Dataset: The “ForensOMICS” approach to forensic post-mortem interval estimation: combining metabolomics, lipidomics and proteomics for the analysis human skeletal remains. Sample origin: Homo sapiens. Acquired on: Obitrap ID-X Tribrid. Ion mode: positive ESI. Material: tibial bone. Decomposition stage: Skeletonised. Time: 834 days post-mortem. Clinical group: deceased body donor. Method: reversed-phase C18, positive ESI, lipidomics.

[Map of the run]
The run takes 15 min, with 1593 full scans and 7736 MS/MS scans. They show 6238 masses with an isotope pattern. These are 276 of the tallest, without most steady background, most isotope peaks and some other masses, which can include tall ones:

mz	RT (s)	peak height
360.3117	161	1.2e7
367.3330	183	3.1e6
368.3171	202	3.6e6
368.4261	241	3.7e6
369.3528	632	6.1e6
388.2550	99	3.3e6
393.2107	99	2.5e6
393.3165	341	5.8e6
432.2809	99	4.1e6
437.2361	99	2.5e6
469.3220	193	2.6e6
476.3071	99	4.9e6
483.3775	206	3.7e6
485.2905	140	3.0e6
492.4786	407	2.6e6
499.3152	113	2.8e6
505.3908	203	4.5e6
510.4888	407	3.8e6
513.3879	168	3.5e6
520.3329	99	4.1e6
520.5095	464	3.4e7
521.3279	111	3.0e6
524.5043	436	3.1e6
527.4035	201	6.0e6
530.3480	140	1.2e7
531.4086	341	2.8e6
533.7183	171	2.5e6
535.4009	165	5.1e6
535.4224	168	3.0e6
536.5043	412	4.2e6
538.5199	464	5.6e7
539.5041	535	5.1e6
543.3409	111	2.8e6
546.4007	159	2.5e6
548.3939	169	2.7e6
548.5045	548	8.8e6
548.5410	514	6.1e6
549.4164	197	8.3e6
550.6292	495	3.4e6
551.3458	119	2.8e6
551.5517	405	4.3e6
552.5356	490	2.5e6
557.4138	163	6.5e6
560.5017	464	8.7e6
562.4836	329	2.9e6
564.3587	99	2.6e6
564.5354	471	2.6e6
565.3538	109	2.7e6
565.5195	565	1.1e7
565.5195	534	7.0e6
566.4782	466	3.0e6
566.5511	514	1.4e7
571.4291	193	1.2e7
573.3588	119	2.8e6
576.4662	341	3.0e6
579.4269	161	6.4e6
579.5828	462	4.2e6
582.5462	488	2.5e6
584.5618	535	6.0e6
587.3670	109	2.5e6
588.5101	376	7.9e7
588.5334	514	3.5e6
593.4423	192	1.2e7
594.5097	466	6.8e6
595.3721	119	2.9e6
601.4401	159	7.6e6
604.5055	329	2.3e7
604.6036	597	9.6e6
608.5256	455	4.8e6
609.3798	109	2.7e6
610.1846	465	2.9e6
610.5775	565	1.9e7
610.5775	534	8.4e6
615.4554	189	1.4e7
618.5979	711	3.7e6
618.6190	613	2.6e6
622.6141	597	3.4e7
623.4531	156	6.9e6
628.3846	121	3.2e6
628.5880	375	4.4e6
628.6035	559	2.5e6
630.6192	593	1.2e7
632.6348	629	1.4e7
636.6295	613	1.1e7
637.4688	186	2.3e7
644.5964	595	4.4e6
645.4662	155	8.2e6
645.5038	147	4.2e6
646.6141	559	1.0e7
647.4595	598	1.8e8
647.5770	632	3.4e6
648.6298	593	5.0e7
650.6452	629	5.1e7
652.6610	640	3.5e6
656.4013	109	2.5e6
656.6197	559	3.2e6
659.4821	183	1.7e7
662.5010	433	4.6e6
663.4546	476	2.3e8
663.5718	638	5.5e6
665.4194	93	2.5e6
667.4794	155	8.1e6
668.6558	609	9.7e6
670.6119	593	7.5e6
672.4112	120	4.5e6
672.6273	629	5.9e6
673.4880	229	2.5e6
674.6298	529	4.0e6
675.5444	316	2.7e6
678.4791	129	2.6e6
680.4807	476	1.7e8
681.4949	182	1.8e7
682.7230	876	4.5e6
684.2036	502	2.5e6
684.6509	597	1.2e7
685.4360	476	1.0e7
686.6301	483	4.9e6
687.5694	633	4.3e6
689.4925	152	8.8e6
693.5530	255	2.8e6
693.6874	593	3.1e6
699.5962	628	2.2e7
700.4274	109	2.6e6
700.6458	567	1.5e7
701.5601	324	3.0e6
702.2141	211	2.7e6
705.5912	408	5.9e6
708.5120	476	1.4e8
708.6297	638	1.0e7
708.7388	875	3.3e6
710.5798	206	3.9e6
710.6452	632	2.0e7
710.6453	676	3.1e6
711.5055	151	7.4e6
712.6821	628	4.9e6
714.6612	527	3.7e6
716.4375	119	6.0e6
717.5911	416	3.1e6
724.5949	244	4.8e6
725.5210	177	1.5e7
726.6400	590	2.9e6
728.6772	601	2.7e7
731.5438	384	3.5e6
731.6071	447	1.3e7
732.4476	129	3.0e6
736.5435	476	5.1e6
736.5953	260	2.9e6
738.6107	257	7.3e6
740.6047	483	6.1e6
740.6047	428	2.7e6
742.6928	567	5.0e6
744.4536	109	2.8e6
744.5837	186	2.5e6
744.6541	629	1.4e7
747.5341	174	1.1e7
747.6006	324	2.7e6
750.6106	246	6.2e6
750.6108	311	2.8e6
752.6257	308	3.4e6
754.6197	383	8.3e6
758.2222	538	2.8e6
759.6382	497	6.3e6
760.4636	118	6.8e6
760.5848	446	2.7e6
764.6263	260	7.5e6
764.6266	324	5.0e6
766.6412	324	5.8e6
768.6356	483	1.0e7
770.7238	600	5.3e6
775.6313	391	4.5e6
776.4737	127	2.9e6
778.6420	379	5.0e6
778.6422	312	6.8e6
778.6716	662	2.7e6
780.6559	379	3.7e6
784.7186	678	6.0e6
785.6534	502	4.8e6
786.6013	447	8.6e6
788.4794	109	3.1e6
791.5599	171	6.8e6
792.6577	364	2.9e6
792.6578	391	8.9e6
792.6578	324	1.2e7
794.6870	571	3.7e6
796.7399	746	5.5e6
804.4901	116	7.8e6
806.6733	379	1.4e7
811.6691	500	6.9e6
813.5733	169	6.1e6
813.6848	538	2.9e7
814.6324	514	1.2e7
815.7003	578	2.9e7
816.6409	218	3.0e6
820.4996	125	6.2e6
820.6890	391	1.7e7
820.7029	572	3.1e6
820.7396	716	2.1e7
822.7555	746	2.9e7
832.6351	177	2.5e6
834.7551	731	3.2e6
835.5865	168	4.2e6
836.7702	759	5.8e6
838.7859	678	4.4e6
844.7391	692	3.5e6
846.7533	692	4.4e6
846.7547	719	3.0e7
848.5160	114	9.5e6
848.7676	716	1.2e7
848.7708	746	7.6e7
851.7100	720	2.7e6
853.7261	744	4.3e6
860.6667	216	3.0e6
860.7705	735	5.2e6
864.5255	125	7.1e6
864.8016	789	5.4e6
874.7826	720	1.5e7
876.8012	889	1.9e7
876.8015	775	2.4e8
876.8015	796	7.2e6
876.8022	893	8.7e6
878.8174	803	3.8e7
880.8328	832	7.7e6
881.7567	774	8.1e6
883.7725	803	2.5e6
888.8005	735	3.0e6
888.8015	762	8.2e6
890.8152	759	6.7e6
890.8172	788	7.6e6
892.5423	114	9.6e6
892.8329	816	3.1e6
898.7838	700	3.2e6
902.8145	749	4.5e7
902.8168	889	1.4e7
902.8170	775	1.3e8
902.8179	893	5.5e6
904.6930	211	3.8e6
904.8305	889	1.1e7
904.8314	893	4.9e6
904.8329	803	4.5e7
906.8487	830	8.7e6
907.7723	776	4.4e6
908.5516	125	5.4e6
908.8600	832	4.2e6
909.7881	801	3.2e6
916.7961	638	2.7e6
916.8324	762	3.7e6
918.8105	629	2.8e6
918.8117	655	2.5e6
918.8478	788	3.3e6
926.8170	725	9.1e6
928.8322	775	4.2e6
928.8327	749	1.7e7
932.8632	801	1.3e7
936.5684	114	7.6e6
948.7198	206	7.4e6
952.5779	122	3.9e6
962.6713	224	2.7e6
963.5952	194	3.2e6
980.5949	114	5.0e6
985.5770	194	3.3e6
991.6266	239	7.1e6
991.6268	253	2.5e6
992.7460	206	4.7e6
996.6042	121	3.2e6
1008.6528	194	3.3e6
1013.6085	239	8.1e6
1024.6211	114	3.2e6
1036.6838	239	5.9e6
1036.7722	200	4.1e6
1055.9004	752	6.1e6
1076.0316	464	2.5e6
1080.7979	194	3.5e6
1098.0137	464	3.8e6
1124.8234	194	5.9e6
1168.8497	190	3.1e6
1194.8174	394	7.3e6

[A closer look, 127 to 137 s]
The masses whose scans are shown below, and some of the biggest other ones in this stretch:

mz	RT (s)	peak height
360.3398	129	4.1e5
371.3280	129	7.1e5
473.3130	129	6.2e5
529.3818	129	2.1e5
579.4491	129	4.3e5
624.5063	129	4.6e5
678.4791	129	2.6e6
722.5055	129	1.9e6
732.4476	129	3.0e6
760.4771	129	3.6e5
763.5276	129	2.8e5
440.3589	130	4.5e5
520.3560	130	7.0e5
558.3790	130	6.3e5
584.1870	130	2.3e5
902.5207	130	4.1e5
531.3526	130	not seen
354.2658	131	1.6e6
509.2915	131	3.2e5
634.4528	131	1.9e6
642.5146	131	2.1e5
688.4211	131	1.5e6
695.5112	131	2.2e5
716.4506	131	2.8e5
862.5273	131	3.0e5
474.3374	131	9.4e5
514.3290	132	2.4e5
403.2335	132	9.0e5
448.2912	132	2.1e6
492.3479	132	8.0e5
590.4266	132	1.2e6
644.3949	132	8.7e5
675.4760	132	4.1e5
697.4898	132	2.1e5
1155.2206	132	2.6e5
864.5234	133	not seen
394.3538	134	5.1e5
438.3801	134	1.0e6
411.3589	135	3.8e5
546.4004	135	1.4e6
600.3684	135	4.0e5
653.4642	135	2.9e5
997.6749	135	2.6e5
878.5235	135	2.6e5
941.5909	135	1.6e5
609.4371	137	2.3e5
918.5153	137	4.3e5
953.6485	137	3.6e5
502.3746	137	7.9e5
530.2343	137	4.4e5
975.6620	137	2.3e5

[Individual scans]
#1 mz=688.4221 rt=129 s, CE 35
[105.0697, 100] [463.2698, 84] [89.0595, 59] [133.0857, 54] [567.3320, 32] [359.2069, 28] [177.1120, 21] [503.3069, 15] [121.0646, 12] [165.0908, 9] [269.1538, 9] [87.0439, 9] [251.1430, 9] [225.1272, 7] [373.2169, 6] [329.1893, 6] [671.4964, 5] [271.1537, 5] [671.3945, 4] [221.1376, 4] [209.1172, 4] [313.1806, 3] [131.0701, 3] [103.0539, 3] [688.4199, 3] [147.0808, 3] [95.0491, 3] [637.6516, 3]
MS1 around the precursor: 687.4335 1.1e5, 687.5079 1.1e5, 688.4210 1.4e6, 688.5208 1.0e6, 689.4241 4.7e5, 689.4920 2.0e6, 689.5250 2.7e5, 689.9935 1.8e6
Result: By mass alone: 121.0646 C8H9O+, 105.0697 C8H9+, 89.0595 C4H9O2+, 87.0439 C4H7O2+.

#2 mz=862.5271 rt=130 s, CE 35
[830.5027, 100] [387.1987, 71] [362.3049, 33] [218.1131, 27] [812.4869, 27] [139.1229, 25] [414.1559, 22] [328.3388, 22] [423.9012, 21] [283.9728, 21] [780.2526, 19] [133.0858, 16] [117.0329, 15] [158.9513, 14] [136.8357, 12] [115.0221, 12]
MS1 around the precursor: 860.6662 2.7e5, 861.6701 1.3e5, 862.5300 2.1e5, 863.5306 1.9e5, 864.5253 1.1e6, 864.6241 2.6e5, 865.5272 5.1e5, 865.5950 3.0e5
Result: By mass alone: 139.1229 C8H15N2+.

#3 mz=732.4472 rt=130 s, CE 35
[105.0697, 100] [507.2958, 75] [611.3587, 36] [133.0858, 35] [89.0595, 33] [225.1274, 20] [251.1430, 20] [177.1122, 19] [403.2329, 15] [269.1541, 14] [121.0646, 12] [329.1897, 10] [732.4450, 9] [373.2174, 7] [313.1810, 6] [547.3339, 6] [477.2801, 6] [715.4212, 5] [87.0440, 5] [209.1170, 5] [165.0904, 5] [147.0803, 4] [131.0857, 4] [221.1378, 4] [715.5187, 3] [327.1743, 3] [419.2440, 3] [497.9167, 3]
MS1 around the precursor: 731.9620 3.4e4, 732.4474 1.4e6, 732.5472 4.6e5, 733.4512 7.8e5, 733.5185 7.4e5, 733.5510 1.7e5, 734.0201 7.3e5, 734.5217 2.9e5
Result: By mass alone: 121.0646 C8H9O+, 105.0697 C8H9+, 89.0595 C4H9O2+.

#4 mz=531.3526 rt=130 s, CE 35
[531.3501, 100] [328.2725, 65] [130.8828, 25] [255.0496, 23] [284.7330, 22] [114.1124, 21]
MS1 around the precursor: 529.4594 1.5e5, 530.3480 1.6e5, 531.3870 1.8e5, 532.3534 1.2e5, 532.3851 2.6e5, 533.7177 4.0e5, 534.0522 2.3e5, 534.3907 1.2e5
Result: Best ion formula, uncertain: C26H52NaO9+. Another ion of the same compound would help confirm this.

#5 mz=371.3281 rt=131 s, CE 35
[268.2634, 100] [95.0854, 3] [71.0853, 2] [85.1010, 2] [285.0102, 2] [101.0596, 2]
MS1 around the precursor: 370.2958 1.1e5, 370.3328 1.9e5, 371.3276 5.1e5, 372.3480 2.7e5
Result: The ion is C21H43N2O3+.
Peak assignments:
268.2634: C17H34NO+

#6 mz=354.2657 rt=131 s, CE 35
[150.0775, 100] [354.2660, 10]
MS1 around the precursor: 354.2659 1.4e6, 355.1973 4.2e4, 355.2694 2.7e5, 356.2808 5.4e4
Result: Ion C21H32N5+, likely [M]+ of C21H32N5; structure open.
Peak assignments:
354.2660: C21H32N5+ precursor
150.0775: C6H8N5+
Possible structures for C21H32N5 [M]+ (probability):
CC(C)=CCCC(C)=CCCC(C)=CCn1c[n+](C)c2ncnc(N)c21 (48%)
none of these (52%)

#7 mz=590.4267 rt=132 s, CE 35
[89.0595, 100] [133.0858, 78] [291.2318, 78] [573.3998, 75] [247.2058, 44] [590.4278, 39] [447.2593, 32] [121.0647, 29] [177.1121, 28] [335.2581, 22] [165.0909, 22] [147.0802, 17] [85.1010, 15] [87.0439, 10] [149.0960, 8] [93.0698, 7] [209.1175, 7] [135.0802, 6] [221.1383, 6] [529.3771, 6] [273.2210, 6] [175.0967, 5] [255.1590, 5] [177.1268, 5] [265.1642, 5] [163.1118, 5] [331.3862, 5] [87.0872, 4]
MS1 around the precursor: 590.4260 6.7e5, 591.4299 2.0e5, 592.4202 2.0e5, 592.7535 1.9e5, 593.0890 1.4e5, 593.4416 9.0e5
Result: [M+NH4]+ of C31H56O9; a weak lead is CCCCCCCCCc1ccc(OCCOCCOCCOCCOCCOCCOCCOCCO)cc1 or something close to it. Likely class: Phenol ethers.
Peak assignments:
590.4278: C31H60NO9+ precursor
573.3998: C31H57O9+ (NH3 lost)
447.2593: C22H39O9+
291.2318: C19H31O2+
273.2210: C19H29O+
265.1642: C12H25O6+
255.1590: C14H23O4+
247.2058: C17H27O+
209.1175: C12H17O3+
177.1268: C12H17O+
175.0967: C8H15O4+
165.0909: C10H13O2+
163.1118: C11H15O+
149.0960: C10H13O+
147.0802: C10H11O+
135.0802: C9H11O+
121.0647: C8H9O+
93.0698: C7H9+
87.0439: C4H7O2+
85.1010: C6H13+
Possible structures for C31H56O9 [M+NH4]+ (probability):
CCCCCCCCCc1ccc(OCCOCCOCCOCCOCCOCCOCCOCCO)cc1 (42%)
CCCCCCC(C)(C)c1ccc(OCCOCCOCCOCCOCCOCCOCCOCCO)cc1 (7%)
CCC(C)CCC(CC)c1ccc(OCCOCCOCCOCCOCCOCCOCCOCCO)cc1 (3%)
none of these (48%)

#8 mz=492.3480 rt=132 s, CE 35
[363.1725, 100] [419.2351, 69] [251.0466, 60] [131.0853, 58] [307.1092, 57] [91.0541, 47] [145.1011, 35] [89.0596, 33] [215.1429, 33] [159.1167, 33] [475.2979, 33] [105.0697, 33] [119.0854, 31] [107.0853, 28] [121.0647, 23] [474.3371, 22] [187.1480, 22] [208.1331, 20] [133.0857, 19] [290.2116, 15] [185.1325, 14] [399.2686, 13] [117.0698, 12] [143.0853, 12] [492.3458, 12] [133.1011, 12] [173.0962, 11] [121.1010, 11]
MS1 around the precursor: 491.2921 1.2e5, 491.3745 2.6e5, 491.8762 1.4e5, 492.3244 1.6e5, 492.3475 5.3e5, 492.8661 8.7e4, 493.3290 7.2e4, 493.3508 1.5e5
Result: Best ion formula, uncertain: C32H46NO3+. Another ion of the same compound would help confirm this.
Peak assignments:
492.3458: C32H46NO3+ precursor
474.3371: C32H44NO2+ (H2O lost)
399.2686: C29H35O+
290.2116: C18H28NO2+
215.1429: C15H19O+
208.1331: C12H18NO2+
187.1480: C14H19+
185.1325: C14H17+
173.0962: C12H13O+
159.1167: C12H15+
145.1011: C11H13+
143.0853: C11H11+
131.0853: C10H11+
121.1010: C9H13+
121.0647: C8H9O+
119.0854: C9H11+
117.0698: C9H9+
107.0853: C8H11+
105.0697: C8H9+
91.0541: C7H7+

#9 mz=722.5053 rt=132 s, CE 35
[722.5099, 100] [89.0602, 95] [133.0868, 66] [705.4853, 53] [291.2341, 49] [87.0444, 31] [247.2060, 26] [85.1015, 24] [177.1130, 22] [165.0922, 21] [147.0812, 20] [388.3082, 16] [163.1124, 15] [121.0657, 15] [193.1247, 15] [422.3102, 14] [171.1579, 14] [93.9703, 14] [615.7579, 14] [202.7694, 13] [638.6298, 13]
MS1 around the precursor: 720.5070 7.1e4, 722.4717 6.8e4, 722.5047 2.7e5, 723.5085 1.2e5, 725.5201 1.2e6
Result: By mass alone: 89.0602 C4H9O2+, 87.0444 C4H7O2+, 85.1015 C6H13+.

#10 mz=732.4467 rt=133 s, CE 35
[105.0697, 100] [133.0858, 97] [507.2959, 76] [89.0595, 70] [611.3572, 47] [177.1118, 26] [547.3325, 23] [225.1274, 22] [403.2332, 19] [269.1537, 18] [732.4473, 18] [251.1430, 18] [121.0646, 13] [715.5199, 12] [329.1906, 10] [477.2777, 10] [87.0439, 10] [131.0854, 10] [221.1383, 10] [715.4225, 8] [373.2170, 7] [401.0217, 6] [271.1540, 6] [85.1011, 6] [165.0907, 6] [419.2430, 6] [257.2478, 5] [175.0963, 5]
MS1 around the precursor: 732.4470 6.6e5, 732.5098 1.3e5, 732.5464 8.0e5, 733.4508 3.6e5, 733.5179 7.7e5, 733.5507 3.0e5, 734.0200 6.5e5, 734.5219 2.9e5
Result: By mass alone: 131.0854 C10H11+, 121.0646 C8H9O+, 105.0697 C8H9+, 89.0595 C4H9O2+, 87.0439 C4H7O2+, 85.1011 C6H13+. The spectrum may be mixed.

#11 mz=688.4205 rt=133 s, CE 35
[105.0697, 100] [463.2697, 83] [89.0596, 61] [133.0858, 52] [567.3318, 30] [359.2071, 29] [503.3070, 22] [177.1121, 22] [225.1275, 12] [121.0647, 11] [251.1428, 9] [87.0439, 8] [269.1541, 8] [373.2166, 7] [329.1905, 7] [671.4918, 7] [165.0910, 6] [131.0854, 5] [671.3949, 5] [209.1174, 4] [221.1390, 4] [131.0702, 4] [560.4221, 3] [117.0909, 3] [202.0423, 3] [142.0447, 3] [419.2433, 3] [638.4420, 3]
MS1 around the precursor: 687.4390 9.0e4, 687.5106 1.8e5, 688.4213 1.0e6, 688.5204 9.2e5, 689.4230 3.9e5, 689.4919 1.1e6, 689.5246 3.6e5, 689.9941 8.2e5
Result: By mass alone: 165.0910 C10H13O2+, 131.0854 C10H11+, 121.0647 C8H9O+, 105.0697 C8H9+, 89.0596 C4H9O2+, 87.0439 C4H7O2+.

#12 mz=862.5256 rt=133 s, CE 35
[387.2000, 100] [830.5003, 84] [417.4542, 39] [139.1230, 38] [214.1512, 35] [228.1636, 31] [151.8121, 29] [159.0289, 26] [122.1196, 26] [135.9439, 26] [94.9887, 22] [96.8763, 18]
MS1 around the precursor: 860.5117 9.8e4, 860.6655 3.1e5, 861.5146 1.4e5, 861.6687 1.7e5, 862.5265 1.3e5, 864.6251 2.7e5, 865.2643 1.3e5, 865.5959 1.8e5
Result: Neutral losses: CH4O to 830.5003. By mass alone: 159.0289 C6H7O5+, 139.1230 C8H15N2+.

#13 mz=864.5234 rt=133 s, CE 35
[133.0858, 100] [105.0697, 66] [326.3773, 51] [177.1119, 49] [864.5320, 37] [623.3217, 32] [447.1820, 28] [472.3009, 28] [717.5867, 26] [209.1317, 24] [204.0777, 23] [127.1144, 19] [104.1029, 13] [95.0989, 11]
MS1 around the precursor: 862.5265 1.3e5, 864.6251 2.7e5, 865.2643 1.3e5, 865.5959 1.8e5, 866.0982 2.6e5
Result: By mass alone: 105.0697 C8H9+.

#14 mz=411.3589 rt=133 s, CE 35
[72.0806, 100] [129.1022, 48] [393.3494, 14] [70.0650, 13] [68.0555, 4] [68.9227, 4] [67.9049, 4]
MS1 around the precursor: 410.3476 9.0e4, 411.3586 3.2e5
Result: Formula C24H46N2O3 ([M+H]+), rings plus double bonds: 3. No structure assigned.
Peak assignments:
129.1022: C6H13N2O+
72.0806: C4H10N+
70.0650: C4H8N+

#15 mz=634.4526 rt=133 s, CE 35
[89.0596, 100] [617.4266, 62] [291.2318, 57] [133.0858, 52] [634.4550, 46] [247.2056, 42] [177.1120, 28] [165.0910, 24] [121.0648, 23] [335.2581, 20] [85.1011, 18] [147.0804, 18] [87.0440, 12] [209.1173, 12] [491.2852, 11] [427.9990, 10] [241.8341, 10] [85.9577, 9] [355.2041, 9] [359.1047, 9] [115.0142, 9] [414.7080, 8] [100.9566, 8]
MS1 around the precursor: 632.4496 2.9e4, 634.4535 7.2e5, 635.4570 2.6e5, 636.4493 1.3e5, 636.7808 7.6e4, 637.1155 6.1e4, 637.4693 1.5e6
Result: Level 3: C33H60O10 | [M+NH4]+ | Nonoxynol-9 or isomer | CCCCCCCCCc1ccc(OCCOCCOCCOCCOCCOCCOCCOCCOCCO)cc1. Class: Benzenoids / Phenol ethers.
Peak assignments:
634.4550: C33H64NO10+ precursor
617.4266: C33H61O10+ (NH3 lost)
491.2852: C24H43O10+
335.2581: C21H35O3+
291.2318: C19H31O2+
247.2056: C17H27O+
209.1173: C12H17O3+
177.1120: C8H17O4+
165.0910: C10H13O2+
147.0804: C10H11O+
121.0648: C8H9O+
89.0596: C4H9O2+
87.0440: C4H7O2+
85.1011: C6H13+

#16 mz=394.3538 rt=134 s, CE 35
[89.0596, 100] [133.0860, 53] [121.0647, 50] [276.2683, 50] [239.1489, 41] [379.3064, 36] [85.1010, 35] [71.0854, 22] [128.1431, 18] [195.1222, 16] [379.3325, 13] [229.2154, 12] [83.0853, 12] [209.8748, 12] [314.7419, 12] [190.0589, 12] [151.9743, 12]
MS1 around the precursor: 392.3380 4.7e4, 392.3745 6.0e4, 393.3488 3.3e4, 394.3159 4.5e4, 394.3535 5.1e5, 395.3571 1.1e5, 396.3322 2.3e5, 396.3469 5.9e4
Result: The ion is C21H48NO5+. Likely class: Organooxygen compounds. This scan alone may not settle the call.
Peak assignments:
276.2683: C19H34N+
195.1222: C8H19O5+
121.0647: C8H9O+
85.1010: C6H13+
83.0853: C6H11+
71.0854: C5H11+

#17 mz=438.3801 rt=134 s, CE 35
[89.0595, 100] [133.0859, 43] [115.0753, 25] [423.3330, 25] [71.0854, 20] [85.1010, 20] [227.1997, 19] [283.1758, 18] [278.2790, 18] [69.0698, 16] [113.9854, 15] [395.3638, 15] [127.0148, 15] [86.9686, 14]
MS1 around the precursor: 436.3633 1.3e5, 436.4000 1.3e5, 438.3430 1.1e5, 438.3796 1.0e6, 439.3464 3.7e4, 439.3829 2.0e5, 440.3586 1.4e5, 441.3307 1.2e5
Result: By mass alone: 115.0753 C6H11O2+, 89.0595 C4H9O2+, 85.1010 C6H13+, 71.0854 C5H11+, 69.0698 C5H9+.

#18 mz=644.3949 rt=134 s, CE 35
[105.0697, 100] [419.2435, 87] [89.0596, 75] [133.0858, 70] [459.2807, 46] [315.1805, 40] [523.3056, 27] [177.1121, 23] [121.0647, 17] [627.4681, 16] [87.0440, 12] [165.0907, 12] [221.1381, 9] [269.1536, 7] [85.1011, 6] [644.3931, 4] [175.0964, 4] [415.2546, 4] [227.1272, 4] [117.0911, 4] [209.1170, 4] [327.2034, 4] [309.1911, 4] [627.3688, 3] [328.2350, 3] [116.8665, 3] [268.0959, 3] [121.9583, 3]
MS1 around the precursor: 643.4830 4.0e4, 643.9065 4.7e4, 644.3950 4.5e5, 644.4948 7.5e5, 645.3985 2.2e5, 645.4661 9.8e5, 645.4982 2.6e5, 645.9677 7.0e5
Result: By mass alone: 121.0647 C8H9O+, 105.0697 C8H9+, 89.0596 C4H9O2+, 87.0440 C4H7O2+, 85.1011 C6H13+. The spectrum may be mixed.

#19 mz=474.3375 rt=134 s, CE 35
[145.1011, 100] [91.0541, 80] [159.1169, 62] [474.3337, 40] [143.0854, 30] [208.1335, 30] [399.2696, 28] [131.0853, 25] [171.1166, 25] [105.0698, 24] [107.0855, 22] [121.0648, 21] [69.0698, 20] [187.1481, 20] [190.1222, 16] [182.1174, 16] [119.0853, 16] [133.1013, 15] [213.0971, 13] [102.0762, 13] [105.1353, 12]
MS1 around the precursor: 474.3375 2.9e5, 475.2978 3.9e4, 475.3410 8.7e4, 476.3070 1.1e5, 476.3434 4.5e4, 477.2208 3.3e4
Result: Appears at about the same time as scan 8, and together they fit one molecule, C32H45NO3, as [M+H]+ there and [M+H-H2O]+ here. [M+H-H2O]+ of C32H45NO3; best candidate, uncertain: Phenalamide A2, CC(C=CC=CC=CC=C(C)C(=O)NC(C)CO)=CC(C)C(O)C(C)=CC(C)CCc1ccccc1.
Peak assignments:
474.3337: C32H44NO2+ precursor
399.2696: C29H35O+ (C3H9NO lost)
208.1335: C12H18NO2+
190.1222: C12H16NO+
187.1481: C14H19+
182.1174: C10H16NO2+
171.1166: C13H15+
159.1169: C12H15+
145.1011: C11H13+
143.0854: C11H11+
131.0853: C10H11+
121.0648: C8H9O+
119.0853: C9H11+
107.0855: C8H11+
105.0698: C8H9+
91.0541: C7H7+
69.0698: C5H9+
Possible structures for C32H45NO3 [M+H-H2O]+ (probability):
Phenalamide A2, CC(C=CC=CC=CC=C(C)C(=O)NC(C)CO)=CC(C)C(O)C(C)=CC(C)CCc1ccccc1 (66%)
none of these (34%)

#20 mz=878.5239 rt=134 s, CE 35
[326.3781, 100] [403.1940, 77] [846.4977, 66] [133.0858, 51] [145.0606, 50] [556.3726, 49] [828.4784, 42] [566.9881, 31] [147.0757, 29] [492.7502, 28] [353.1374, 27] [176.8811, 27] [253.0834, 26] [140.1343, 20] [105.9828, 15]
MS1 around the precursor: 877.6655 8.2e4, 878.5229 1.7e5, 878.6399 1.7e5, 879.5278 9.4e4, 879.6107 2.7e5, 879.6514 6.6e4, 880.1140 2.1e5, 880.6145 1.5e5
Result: Neutral losses: CH4O to 846.4977. By mass alone: 145.0606 C5H9N2O3+.

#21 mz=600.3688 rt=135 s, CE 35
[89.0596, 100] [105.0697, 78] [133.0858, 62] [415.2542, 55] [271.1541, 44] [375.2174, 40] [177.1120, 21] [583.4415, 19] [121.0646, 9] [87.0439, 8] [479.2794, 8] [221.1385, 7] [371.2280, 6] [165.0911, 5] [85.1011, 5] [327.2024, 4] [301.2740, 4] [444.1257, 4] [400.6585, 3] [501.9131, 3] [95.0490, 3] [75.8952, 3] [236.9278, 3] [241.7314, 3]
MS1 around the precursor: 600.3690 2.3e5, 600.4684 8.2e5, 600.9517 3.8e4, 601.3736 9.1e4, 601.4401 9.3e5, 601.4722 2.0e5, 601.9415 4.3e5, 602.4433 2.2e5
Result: By mass alone: 165.0911 C10H13O2+, 121.0646 C8H9O+, 105.0697 C8H9+, 89.0596 C4H9O2+, 87.0439 C4H7O2+, 85.1011 C6H13+. The spectrum may be mixed.

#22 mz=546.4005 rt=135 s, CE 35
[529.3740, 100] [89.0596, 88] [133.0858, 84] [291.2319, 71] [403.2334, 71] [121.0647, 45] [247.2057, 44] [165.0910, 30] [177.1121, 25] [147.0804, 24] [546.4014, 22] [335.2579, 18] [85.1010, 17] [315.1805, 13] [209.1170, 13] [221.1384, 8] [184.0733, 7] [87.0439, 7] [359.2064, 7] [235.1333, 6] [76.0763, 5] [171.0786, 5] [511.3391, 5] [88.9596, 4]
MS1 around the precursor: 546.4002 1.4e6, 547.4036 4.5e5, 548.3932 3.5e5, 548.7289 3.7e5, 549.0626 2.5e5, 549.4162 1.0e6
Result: The ion is C29H56NO8+. Likely class: Benzene and substituted derivatives.
Peak assignments:
546.4014: C29H56NO8+ precursor
529.3740: C29H53O8+ (NH3 lost)
403.2334: C20H35O8+
359.2064: C18H31O7+
315.1805: C16H27O6+
291.2319: C19H31O2+
247.2057: C17H27O+
235.1333: C14H19O3+
209.1170: C12H17O3+
165.0910: C10H13O2+
147.0804: C10H11O+
121.0647: C8H9O+
87.0439: C4H7O2+
85.1010: C6H13+

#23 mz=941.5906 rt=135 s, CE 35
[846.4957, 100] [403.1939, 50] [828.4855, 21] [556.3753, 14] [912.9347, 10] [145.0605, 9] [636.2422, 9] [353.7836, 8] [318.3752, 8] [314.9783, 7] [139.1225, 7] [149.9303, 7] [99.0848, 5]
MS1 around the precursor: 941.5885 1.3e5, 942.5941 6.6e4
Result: By mass alone: 145.0605 C5H9N2O3+, 139.1225 C8H15N2+.

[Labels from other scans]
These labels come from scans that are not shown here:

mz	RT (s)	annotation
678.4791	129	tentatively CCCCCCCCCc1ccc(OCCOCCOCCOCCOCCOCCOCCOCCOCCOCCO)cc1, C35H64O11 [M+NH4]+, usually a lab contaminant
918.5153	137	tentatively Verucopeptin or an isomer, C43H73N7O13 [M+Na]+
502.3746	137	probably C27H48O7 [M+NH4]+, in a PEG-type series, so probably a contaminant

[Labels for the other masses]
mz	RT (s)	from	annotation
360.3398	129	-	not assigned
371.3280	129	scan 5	C21H43N2O3+
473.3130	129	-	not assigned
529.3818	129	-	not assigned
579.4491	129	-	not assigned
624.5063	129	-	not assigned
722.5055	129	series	likely a PEG-type polymer or detergent, in a series 44.026 Da apart in neutral mass
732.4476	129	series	likely a PEG-type polymer or detergent, in a series 44.026 Da apart in neutral mass
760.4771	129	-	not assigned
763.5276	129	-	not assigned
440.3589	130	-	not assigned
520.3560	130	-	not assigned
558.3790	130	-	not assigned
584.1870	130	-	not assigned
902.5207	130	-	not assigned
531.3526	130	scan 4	tentatively C26H52NaO9+ (not in the survey scan, so doubtful)
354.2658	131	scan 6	probably C21H32N5 [M]+
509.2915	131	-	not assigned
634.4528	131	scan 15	tentatively Nonoxynol-9 or an isomer, C33H60O10 [M+NH4]+, usually a lab contaminant
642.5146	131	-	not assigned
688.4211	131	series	likely a PEG-type polymer or detergent, in a series 44.026 Da apart in neutral mass
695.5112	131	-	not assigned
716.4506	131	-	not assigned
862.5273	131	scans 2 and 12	not assigned
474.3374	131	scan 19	tentatively Phenalamide A2, C32H45NO3 [M+H-H2O]+
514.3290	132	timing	probably [M+Na]+ of the molecule that gives 474.3374 (tentatively Phenalamide A2)
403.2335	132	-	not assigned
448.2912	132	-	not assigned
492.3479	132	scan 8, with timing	probably [M+H]+ of the molecule that gives 474.3374 (tentatively Phenalamide A2)
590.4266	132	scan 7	tentatively CCCCCCCCCc1ccc(OCCOCCOCCOCCOCCOCCOCCOCCO)cc1 or an isomer, C31H56O9 [M+NH4]+, usually a lab contaminant
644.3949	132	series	likely a PEG-type polymer or detergent, in a series 44.026 Da apart in neutral mass
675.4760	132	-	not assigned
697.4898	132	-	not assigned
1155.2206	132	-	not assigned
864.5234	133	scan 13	not assigned
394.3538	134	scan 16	probably C21H48NO5+
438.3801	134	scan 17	not assigned
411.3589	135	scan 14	probably C24H46N2O3 [M+H]+
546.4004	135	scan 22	C29H56NO8+, in a PEG-type series, so probably a contaminant
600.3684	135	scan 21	not assigned
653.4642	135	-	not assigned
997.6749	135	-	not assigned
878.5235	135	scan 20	not assigned
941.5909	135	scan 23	not assigned
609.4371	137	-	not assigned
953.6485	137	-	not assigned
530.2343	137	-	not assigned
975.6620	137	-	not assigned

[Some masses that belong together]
- At 131 s, 3 masses probably come from one molecule, tentatively Phenalamide A2 (C32H45NO3): 474.3374 [M+H-H2O]+, 492.3479 [M+H]+ and 514.3290 [M+Na]+.